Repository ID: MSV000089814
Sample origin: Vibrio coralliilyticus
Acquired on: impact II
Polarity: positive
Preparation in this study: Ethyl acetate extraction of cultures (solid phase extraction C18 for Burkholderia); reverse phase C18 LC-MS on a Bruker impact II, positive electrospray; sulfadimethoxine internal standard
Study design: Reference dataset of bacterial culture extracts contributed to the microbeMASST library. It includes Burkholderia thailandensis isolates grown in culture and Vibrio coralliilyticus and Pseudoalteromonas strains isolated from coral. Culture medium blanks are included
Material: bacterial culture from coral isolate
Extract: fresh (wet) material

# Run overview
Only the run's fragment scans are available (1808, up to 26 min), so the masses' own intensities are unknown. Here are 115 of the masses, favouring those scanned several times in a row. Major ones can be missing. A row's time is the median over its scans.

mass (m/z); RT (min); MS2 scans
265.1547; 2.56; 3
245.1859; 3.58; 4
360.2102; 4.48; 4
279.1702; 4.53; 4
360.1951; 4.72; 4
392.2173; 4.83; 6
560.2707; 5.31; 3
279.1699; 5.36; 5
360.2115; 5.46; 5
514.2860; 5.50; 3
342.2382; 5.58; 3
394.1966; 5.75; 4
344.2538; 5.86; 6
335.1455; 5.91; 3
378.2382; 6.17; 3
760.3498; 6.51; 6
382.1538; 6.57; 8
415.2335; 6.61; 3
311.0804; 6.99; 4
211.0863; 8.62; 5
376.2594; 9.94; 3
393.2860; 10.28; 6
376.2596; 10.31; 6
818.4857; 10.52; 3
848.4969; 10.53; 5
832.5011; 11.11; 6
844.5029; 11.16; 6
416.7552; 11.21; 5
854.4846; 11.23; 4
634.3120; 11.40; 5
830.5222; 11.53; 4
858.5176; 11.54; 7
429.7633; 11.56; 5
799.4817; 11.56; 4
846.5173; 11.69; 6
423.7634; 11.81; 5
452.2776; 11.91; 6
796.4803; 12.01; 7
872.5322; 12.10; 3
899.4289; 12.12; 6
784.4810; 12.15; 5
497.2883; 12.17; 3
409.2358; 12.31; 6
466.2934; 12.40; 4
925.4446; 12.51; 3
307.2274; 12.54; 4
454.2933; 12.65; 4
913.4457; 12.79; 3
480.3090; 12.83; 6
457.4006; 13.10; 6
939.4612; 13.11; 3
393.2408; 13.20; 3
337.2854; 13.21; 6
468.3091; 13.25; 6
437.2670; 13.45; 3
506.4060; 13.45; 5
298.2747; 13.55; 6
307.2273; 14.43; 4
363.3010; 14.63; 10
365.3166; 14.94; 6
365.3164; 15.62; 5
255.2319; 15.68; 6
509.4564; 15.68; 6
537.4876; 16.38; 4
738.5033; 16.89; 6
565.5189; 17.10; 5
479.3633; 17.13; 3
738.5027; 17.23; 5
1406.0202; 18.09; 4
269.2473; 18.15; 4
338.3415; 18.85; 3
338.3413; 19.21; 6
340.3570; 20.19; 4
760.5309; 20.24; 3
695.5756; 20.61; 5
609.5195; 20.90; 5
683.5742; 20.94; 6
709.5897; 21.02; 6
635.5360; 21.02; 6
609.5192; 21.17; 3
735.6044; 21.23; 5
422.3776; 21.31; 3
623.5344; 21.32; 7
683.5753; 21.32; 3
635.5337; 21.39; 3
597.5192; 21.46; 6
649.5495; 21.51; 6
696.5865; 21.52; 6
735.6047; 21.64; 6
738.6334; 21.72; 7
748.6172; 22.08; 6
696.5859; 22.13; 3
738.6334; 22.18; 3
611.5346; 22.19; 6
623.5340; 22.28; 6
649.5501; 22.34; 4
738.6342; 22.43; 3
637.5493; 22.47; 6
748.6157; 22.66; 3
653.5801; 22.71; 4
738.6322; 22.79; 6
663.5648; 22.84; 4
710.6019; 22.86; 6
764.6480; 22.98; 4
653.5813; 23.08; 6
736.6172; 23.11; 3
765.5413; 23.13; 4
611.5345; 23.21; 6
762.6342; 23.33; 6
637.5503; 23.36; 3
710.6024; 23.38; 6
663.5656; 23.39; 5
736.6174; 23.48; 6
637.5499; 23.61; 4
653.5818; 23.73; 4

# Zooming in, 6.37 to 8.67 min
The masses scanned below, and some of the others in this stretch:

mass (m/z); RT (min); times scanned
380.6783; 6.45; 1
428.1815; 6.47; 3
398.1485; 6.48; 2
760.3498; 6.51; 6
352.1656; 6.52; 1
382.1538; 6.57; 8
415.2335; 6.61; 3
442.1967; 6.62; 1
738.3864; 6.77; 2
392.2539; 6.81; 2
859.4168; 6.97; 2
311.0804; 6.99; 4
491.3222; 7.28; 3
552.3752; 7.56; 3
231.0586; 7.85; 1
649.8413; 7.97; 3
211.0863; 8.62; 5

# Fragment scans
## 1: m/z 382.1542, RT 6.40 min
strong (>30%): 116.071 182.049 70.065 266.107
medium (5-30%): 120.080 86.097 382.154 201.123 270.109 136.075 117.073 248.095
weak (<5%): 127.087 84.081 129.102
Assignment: Likely formula C16H23N5O4S ([M+H]+, ion C16H24N5O4S+). Likely class: Purine nucleosides. A better scan would help confirm this.
Peaks:
- m/z 70.065 C4H8N+
- m/z 84.081 C5H10N+
- m/z 86.097 C5H12N+
- m/z 116.071 C5H10NO2+
- m/z 120.080 C8H10N+
- m/z 127.087 C6H11N2O+
- m/z 129.102 C6H13N2O+
- m/z 136.075 C8H10NO+
- m/z 201.123 C9H17N2O3+ (loss of C7H7N3OS)
- m/z 266.107 C11H16N5OS+ (loss of C5H8O3)
- m/z 382.154 C16H24N5O4S+ (precursor)
Ranked candidates for C16H23N5O4S [M+H]+:
- 16% CSc1nc(NCC=C(C)CO)c2ncn(C3CC(O)C(CO)O3)c2n1 (in silico)
- 84% other

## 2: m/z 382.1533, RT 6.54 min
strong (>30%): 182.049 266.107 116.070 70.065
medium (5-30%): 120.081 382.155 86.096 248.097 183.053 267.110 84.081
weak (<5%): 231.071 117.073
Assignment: Likely formula C16H23N5O4S ([M+H]+, ion C16H24N5O4S+). Likely class: Purine nucleosides.
Peaks:
- m/z 70.065 C4H8N+
- m/z 84.081 C5H10N+
- m/z 86.096 C5H12N+
- m/z 116.070 C5H10NO2+
- m/z 120.081 C8H10N+
- m/z 231.071 C11H11N4S+ (loss of C5H13NO4)
- m/z 266.107 C11H16N5OS+ (loss of C5H8O3)
- m/z 382.155 C16H24N5O4S+ (precursor)
Ranked candidates for C16H23N5O4S [M+H]+:
- 20% CSc1nc(NCC=C(C)CO)c2ncn(C3CC(O)C(CO)O3)c2n1 (in silico)
- 80% other

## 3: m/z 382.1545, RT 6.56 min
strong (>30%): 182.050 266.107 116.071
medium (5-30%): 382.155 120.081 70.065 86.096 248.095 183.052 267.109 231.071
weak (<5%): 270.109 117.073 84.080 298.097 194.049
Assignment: Likely formula C16H23N5O4S ([M+H]+, ion C16H24N5O4S+).
Peaks:
- m/z 70.065 C4H8N+
- m/z 86.096 C5H12N+
- m/z 116.071 C5H10NO2+
- m/z 120.081 C8H10N+
- m/z 266.107 C11H16N5OS+ (loss of C5H8O3)
- m/z 382.155 C16H24N5O4S+ (precursor)
Ranked candidates for C16H23N5O4S [M+H]+:
- 20% CSc1nc(NCC=C(C)CO)c2ncn(C3CC(O)C(CO)O3)c2n1 (in silico)
- 80% other

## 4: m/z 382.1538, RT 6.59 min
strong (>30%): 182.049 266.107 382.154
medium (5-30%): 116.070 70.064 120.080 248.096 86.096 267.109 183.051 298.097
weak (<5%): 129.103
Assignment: Likely formula C16H23N5O4S ([M+H]+, ion C16H24N5O4S+).
Peaks:
- m/z 70.064 C4H8N+
- m/z 86.096 C5H12N+
- m/z 116.070 C5H10NO2+
- m/z 120.080 C8H10N+
- m/z 266.107 C11H16N5OS+ (loss of C5H8O3)
- m/z 298.097 C11H16N5O3S+ (loss of C5H8O)
- m/z 382.154 C16H24N5O4S+ (precursor)
Ranked candidates for C16H23N5O4S [M+H]+:
- 20% CSc1nc(NCC=C(C)CO)c2ncn(C3CC(O)C(CO)O3)c2n1 (in silico)
- 80% other

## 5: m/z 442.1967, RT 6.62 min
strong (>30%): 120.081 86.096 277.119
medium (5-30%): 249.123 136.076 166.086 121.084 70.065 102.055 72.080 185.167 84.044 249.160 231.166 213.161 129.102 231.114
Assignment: Tentatively Glu-Phe-Phe, NC(CCC(=O)O)C(=O)NC(Cc1ccccc1)C(=O)NC(Cc1ccccc1)C(=O)O or a related isomer (C23H27N3O6, [M+H]+).
Peaks:
- m/z 70.065 C4H8N+
- m/z 72.080 C4H10N+
- m/z 84.044 C4H6NO+
- m/z 86.096 C5H12N+
- m/z 102.055 C4H8NO2+
- m/z 120.081 C8H10N+
- m/z 129.102 C6H13N2O+
- m/z 136.076 C8H10NO+
- m/z 166.086 C9H12NO2+
- m/z 213.161 C11H21N2O2+
- m/z 231.114 C13H15N2O2+
- m/z 249.123 C13H17N2O3+ (loss of C10H11NO3)
- m/z 249.160 C14H21N2O2+ (loss of C9H7NO4)
- m/z 277.119 C14H17N2O4+ (loss of C9H11NO2)
Ranked candidates for C23H27N3O6 [M+H]+:
- 9% Glu-Phe-Phe, NC(CCC(=O)O)C(=O)NC(Cc1ccccc1)C(=O)NC(Cc1ccccc1)C(=O)O
- 5% Phe-Glu-Phe, NC(Cc1ccccc1)C(=O)NC(CCC(=O)O)C(=O)NC(Cc1ccccc1)C(=O)O
- 86% other

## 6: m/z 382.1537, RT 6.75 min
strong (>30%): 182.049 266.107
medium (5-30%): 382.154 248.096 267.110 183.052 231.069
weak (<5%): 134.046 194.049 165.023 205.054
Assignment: Likely formula C16H23N5O4S ([M+H]+, ion C16H24N5O4S+).
Peaks:
- m/z 266.107 C11H16N5OS+ (loss of C5H8O3)
- m/z 382.154 C16H24N5O4S+ (precursor)
Ranked candidates for C16H23N5O4S [M+H]+:
- 20% CSc1nc(NCC=C(C)CO)c2ncn(C3CC(O)C(CO)O3)c2n1 (in silico)
- 80% other

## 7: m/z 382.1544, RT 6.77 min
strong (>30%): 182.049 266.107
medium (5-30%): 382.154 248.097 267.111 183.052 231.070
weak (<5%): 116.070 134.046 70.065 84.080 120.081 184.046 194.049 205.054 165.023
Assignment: Likely formula C16H23N5O4S ([M+H]+, ion C16H24N5O4S+).
Peaks:
- m/z 116.070 C5H10NO2+
- m/z 266.107 C11H16N5OS+ (loss of C5H8O3)
- m/z 382.154 C16H24N5O4S+ (precursor)
Ranked candidates for C16H23N5O4S [M+H]+:
- 20% CSc1nc(NCC=C(C)CO)c2ncn(C3CC(O)C(CO)O3)c2n1 (in silico)
- 80% other

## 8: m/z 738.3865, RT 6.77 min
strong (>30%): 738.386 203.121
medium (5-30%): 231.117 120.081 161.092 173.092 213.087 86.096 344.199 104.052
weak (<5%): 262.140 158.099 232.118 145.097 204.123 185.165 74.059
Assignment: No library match. Formula: undetermined. Small ions: 120.081 C8H10N+, 86.096 C5H12N+, 74.059 C3H8NO+.

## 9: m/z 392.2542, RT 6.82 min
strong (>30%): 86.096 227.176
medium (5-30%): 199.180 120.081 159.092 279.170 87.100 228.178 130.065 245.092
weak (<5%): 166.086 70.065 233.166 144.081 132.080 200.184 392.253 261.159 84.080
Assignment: Likely formula C21H33N3O4 ([M+H]+, ion C21H34N3O4+). Likely class: Polypeptides.
Peaks:
- m/z 70.065 C4H8N+
- m/z 86.096 C5H12N+
- m/z 120.081 C8H10N+
- m/z 130.065 C9H8N+
- m/z 159.092 C10H11N2+
- m/z 166.086 C9H12NO2+
- m/z 199.180 C11H23N2O+ (loss of C10H11NO3)
- m/z 227.176 C12H23N2O2+ (loss of C9H11NO2)
- m/z 233.166 C14H21N2O+ (loss of C7H13NO3)
- m/z 279.170 C15H23N2O3+ (loss of C6H11NO)
- m/z 392.253 C21H34N3O4+ (precursor)
Ranked candidates for C21H33N3O4 [M+H]+:
- 14% Leu-Leu-Phe, CC(C)CC(N)C(=O)NC(CC(C)C)C(=O)NC(Cc1ccccc1)C(=O)O
- 5% Ile-Leu-Phe, CCC(C)C(N)C(=O)NC(CC(C)C)C(=O)NC(Cc1ccccc1)C(=O)O
- 4% Ile-Ile-Phe, CCC(C)C(N)C(=O)NC(C(=O)NC(Cc1ccccc1)C(=O)O)C(C)CC
- 3% Leu-Ile-Phe, CCC(C)C(NC(=O)C(N)CC(C)C)C(=O)NC(Cc1ccccc1)C(=O)O
- 74% other

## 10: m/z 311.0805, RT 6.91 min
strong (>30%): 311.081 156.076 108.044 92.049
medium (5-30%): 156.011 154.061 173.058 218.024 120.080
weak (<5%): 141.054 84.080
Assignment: [M+H]+, C12H14N4O4S, S(=O)(=O)(Nc1cc(OC)nc(OC)n1)c1ccc(N)cc1, Sulfadimethoxine [level 2] Alternative with the same formula: Sulfadoxine (COc1ncnc(NS(=O)(=O)c2ccc(N)cc2)c1OC).
Peaks:
- m/z 92.049 C6H6N+
- m/z 108.044 C6H6NO+
- m/z 141.054 C7H9O3+ (loss of C5H6N4OS)
- m/z 154.061 C6H8N3O2+ (loss of C6H7NO2S)
- m/z 156.011 C6H6NO2S+ (loss of C6H9N3O2)
- m/z 156.076 C6H10N3O2+ (loss of C6H5NO2S)
- m/z 173.058 C9H7N3O+•
- m/z 218.024 C6H8N3O4S+ (loss of C6H7N)
- m/z 311.081 C12H15N4O4S+ (precursor)

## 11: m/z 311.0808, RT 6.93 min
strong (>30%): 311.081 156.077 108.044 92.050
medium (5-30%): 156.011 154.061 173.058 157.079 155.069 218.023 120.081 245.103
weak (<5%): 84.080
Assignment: Putatively Sulfadimethoxine (C12H14N4O4S, [M+H]+): COc1cc(NS(=O)(=O)c2ccc(N)cc2)nc(OC)n1 Alternative with the same formula: Sulfadoxine (COc1ncnc(NS(=O)(=O)c2ccc(N)cc2)c1OC).
Peaks:
- m/z 92.050 C6H6N+
- m/z 108.044 C6H6NO+
- m/z 154.061 C6H8N3O2+ (loss of C6H7NO2S)
- m/z 156.011 C6H6NO2S+ (loss of C6H9N3O2)
- m/z 156.077 C6H10N3O2+ (loss of C6H5NO2S)
- m/z 173.058 C9H7N3O+•
- m/z 218.023 C6H8N3O4S+ (loss of C6H7N)
- m/z 245.103 C12H13N4O2+ (loss of H2O2S)
- m/z 311.081 C12H15N4O4S+ (precursor)

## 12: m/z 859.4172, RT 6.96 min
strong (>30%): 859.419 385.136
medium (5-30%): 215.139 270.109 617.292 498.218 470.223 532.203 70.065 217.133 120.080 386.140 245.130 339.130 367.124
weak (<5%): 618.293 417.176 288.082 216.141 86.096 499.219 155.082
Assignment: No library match. Formula: undetermined. Small ions: 86.096 C5H12N+, 70.065 C4H8N+.

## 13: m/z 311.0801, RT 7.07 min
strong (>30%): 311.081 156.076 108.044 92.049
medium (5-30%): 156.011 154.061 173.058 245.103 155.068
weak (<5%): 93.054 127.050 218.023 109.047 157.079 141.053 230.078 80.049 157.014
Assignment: [M+H]+ of Sulfadimethoxine (C12H14N4O4S); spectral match. COc1cc(NS(=O)(=O)c2ccc(N)cc2)nc(OC)n1 Could also be Sulfadoxine (COc1ncnc(NS(=O)(=O)c2ccc(N)cc2)c1OC).
Peaks:
- m/z 80.049 C5H6N+
- m/z 92.049 C6H6N+
- m/z 108.044 C6H6NO+
- m/z 127.050 C5H7N2O2+ (loss of C7H8N2O2S)
- m/z 154.061 C6H8N3O2+ (loss of C6H7NO2S)
- m/z 156.011 C6H6NO2S+ (loss of C6H9N3O2)
- m/z 156.076 C6H10N3O2+ (loss of C6H5NO2S)
- m/z 218.023 C6H8N3O4S+ (loss of C6H7N)
- m/z 245.103 C12H13N4O2+ (loss of H2O2S)
- m/z 311.081 C12H15N4O4S+ (precursor)

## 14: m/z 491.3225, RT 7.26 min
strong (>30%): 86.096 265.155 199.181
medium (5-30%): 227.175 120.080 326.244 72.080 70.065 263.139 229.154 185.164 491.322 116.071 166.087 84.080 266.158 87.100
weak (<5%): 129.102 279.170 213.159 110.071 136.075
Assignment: Likely formula C26H42N4O5 ([M+H]+, ion C26H43N4O5+).
Peaks:
- m/z 70.065 C4H8N+
- m/z 72.080 C4H10N+
- m/z 84.080 C5H10N+
- m/z 86.096 C5H12N+
- m/z 116.071 C5H10NO2+
- m/z 120.080 C8H10N+
- m/z 129.102 C6H13N2O+
- m/z 166.087 C9H12NO2+
- m/z 185.164 C10H21N2O+
- m/z 199.181 C11H23N2O+
- m/z 227.175 C12H23N2O2+
- m/z 229.154 C11H21N2O3+
- m/z 263.139 C14H19N2O3+
- m/z 265.155 C14H21N2O3+
- m/z 279.170 C15H23N2O3+
- m/z 326.244 C17H32N3O3+ (loss of C9H11NO2)
- m/z 491.322 C26H43N4O5+ (precursor)
Ranked candidates for C26H42N4O5 [M+H]+:
- 13% CC(C)CC(N)C(=O)NC(CC(C)C)C(=O)NC(C(=O)NC(Cc1ccccc1)C(=O)O)C(C)C
- 3% CCC(C)C(NC(=O)C(N)CC(C)C)C(=O)NC(C(=O)NC(Cc1ccccc1)C(=O)O)C(C)C (in silico)
- 84% other

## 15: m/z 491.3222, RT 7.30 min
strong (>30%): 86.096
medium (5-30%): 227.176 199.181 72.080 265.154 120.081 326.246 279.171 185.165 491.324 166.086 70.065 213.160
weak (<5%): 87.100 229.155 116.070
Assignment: Likely formula C26H42N4O5 ([M+H]+, ion C26H43N4O5+). Likely class: Polypeptides.
Peaks:
- m/z 70.065 C4H8N+
- m/z 72.080 C4H10N+
- m/z 86.096 C5H12N+
- m/z 120.081 C8H10N+
- m/z 166.086 C9H12NO2+
- m/z 185.165 C10H21N2O+
- m/z 199.181 C11H23N2O+
- m/z 213.160 C11H21N2O2+
- m/z 227.176 C12H23N2O2+
- m/z 265.154 C14H21N2O3+
- m/z 279.171 C15H23N2O3+
- m/z 491.324 C26H43N4O5+ (precursor)
Ranked candidates for C26H42N4O5 [M+H]+:
- 13% CC(C)CC(N)C(=O)NC(CC(C)C)C(=O)NC(C(=O)NC(Cc1ccccc1)C(=O)O)C(C)C
- 3% CCC(C)C(NC(=O)C(N)CC(C)C)C(=O)NC(C(=O)NC(Cc1ccccc1)C(=O)O)C(C)C (in silico)
- 84% other

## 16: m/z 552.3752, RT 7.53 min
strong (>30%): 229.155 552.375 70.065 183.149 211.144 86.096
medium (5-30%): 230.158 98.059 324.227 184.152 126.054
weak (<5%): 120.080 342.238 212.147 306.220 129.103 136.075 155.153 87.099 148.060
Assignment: Likely formula C28H49N5O6 ([M+H]+, ion C28H50N5O6+).
Peaks:
- m/z 70.065 C4H8N+
- m/z 86.096 C5H12N+
- m/z 98.059 C5H8NO+
- m/z 120.080 C8H10N+
- m/z 126.054 C6H8NO2+
- m/z 183.149 C10H19N2O+
- m/z 211.144 C11H19N2O2+
- m/z 229.155 C11H21N2O3+
- m/z 324.227 C17H30N3O3+
- m/z 342.238 C17H32N3O4+
- m/z 552.375 C28H50N5O6+ (precursor)
Ranked candidates for C28H49N5O6 [M+H]+:
- 23% CC(C)CC(N)C(=O)N1CCCC1C(=O)NC(CC(C)C)C(=O)N1CCCC1C(=O)NC(CC(C)C)C(=O)O
- 8% CCC(C)C(N)C(=O)N1CCCC1C(=O)NC(C(=O)N1CCCC1C(=O)NC(C(=O)O)C(C)CC)C(C)CC (in silico)
- 69% other

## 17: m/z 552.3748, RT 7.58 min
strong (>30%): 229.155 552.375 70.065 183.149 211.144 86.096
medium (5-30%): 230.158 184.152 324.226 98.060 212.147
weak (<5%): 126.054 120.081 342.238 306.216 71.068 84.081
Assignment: Likely formula C28H49N5O6 ([M+H]+, ion C28H50N5O6+).
Peaks:
- m/z 70.065 C4H8N+
- m/z 86.096 C5H12N+
- m/z 98.060 C5H8NO+
- m/z 120.081 C8H10N+
- m/z 183.149 C10H19N2O+
- m/z 211.144 C11H19N2O2+
- m/z 229.155 C11H21N2O3+
- m/z 306.216 C17H28N3O2+
- m/z 342.238 C17H32N3O4+
- m/z 552.375 C28H50N5O6+ (precursor)
Ranked candidates for C28H49N5O6 [M+H]+:
- 22% CC(C)CC(N)C(=O)N1CCCC1C(=O)NC(CC(C)C)C(=O)N1CCCC1C(=O)NC(CC(C)C)C(=O)O
- 14% CCC(C)C(N)C(=O)N1CCCC1C(=O)NC(C(=O)N1CCCC1C(=O)NC(C(=O)O)C(C)CC)C(C)CC (in silico)
- 64% other

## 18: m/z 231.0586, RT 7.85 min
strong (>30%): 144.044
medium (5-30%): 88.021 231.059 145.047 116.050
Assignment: Tentatively 3-(4,5-dihydro-1,3-thiazole-2-carbonyl)-1H-indole, O=C(C1=NCCS1)c1c[nH]c2ccccc12 (C12H10N2OS, [M+H]+).
Peaks:
- m/z 88.021 C3H6NS+ (loss of C9H5NO)
- m/z 116.050 C8H6N+ (loss of C4H5NOS)
- m/z 144.044 C9H6NO+ (loss of C3H5NS)
- m/z 231.059 C12H11N2OS+ (precursor)
Ranked candidates for C12H10N2OS [M+H]+:
- 56% 3-(4,5-dihydro-1,3-thiazole-2-carbonyl)-1H-indole, O=C(C1=NCCS1)c1c[nH]c2ccccc12
- 44% other

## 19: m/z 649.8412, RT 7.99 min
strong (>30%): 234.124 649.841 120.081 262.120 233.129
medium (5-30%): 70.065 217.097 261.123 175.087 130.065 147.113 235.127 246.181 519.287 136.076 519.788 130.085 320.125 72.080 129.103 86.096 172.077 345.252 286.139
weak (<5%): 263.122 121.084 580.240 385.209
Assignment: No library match. Formula: undetermined. Small ions: 130.065 C9H8N+, 120.081 C8H10N+, 86.096 C5H12N+, 72.080 C4H10N+, 70.065 C4H8N+.

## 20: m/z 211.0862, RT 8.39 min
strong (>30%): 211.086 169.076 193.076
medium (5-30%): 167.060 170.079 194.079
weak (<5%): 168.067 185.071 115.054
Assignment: 1-acetyl beta carboline, CC(=O)c1nccc2c1[nH]c1ccccc12; C13H10N2O, [M+H]+. No standard was run.
Peaks:
- m/z 115.054 C9H7+ (loss of C4H4N2O)
- m/z 167.060 C11H7N2+ (loss of C2H4O)
- m/z 169.076 C11H9N2+ (loss of C2H2O)
- m/z 185.071 C11H9N2O+ (loss of C2H2)
- m/z 193.076 C13H9N2+ (loss of H2O)
- m/z 211.086 C13H11N2O+ (precursor)
Ranked candidates for C13H10N2O [M+H]+:
- 94% 1-acetyl beta carboline, CC(=O)c1nccc2c1[nH]c1ccccc12
- 6% other

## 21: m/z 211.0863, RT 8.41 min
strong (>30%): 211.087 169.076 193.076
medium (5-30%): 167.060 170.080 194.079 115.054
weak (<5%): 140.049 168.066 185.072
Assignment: 1-acetyl beta carboline, CC(=O)c1nccc2c1[nH]c1ccccc12; C13H10N2O, [M+H]+. No standard was run.
Peaks:
- m/z 115.054 C9H7+ (loss of C4H4N2O)
- m/z 140.049 C10H6N+ (loss of C3H5NO)
- m/z 167.060 C11H7N2+ (loss of C2H4O)
- m/z 169.076 C11H9N2+ (loss of C2H2O)
- m/z 193.076 C13H9N2+ (loss of H2O)
- m/z 211.087 C13H11N2O+ (precursor)
Ranked candidates for C13H10N2O [M+H]+:
- 94% 1-acetyl beta carboline, CC(=O)c1nccc2c1[nH]c1ccccc12
- 6% other

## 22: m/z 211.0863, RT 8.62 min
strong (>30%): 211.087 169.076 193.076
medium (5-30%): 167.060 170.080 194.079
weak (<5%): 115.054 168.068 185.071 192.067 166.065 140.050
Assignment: [M+H]+, C13H10N2O, CC(=O)c1nccc2c1[nH]c1ccccc12, 1-acetyl beta carboline [level 2].
Peaks:
- m/z 166.065 C12H8N+ (loss of CH3NO)
- m/z 167.060 C11H7N2+ (loss of C2H4O)
- m/z 169.076 C11H9N2+ (loss of C2H2O)
- m/z 185.071 C11H9N2O+ (loss of C2H2)
- m/z 193.076 C13H9N2+ (loss of H2O)
- m/z 211.087 C13H11N2O+ (precursor)

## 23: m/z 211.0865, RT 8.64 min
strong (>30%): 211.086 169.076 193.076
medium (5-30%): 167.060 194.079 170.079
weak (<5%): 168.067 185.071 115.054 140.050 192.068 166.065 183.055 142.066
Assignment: Neutral formula C13H10N2O ([M+H]+); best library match 1-acetyl beta carboline, SMILES C(C)(=O)c1nccc2c1[nH]c1ccccc12.
Peaks:
- m/z 166.065 C12H8N+ (loss of CH3NO)
- m/z 167.060 C11H7N2+ (loss of C2H4O)
- m/z 169.076 C11H9N2+ (loss of C2H2O)
- m/z 185.071 C11H9N2O+ (loss of C2H2)
- m/z 193.076 C13H9N2+ (loss of H2O)
- m/z 211.086 C13H11N2O+ (precursor)

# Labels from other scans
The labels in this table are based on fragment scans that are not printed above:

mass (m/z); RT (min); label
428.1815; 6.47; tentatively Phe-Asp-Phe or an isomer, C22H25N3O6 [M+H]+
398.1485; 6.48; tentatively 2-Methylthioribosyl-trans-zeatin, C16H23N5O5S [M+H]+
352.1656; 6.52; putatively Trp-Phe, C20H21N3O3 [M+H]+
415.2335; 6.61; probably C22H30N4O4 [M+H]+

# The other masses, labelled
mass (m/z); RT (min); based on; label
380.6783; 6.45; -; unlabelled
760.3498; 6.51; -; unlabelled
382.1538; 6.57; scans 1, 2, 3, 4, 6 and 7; probably C16H23N5O4S [M+H]+
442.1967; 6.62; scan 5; tentatively Glu-Phe-Phe or an isomer, C23H27N3O6 [M+H]+
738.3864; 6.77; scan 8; unlabelled
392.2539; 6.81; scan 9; probably C21H33N3O4 [M+H]+
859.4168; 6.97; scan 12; unlabelled
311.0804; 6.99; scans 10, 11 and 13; putatively Sulfadimethoxine or an isomer, C12H14N4O4S [M+H]+, often an added standard
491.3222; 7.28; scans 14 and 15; probably C26H42N4O5 [M+H]+
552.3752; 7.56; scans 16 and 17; probably C28H49N5O6 [M+H]+
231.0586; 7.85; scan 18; tentatively 3-(4,5-dihydro-1,3-thiazole-2-carbonyl)-1H-indole, C12H10N2OS [M+H]+
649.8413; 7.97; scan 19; unlabelled
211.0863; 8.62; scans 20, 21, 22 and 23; 1-acetyl beta carboline, C13H10N2O [M+H]+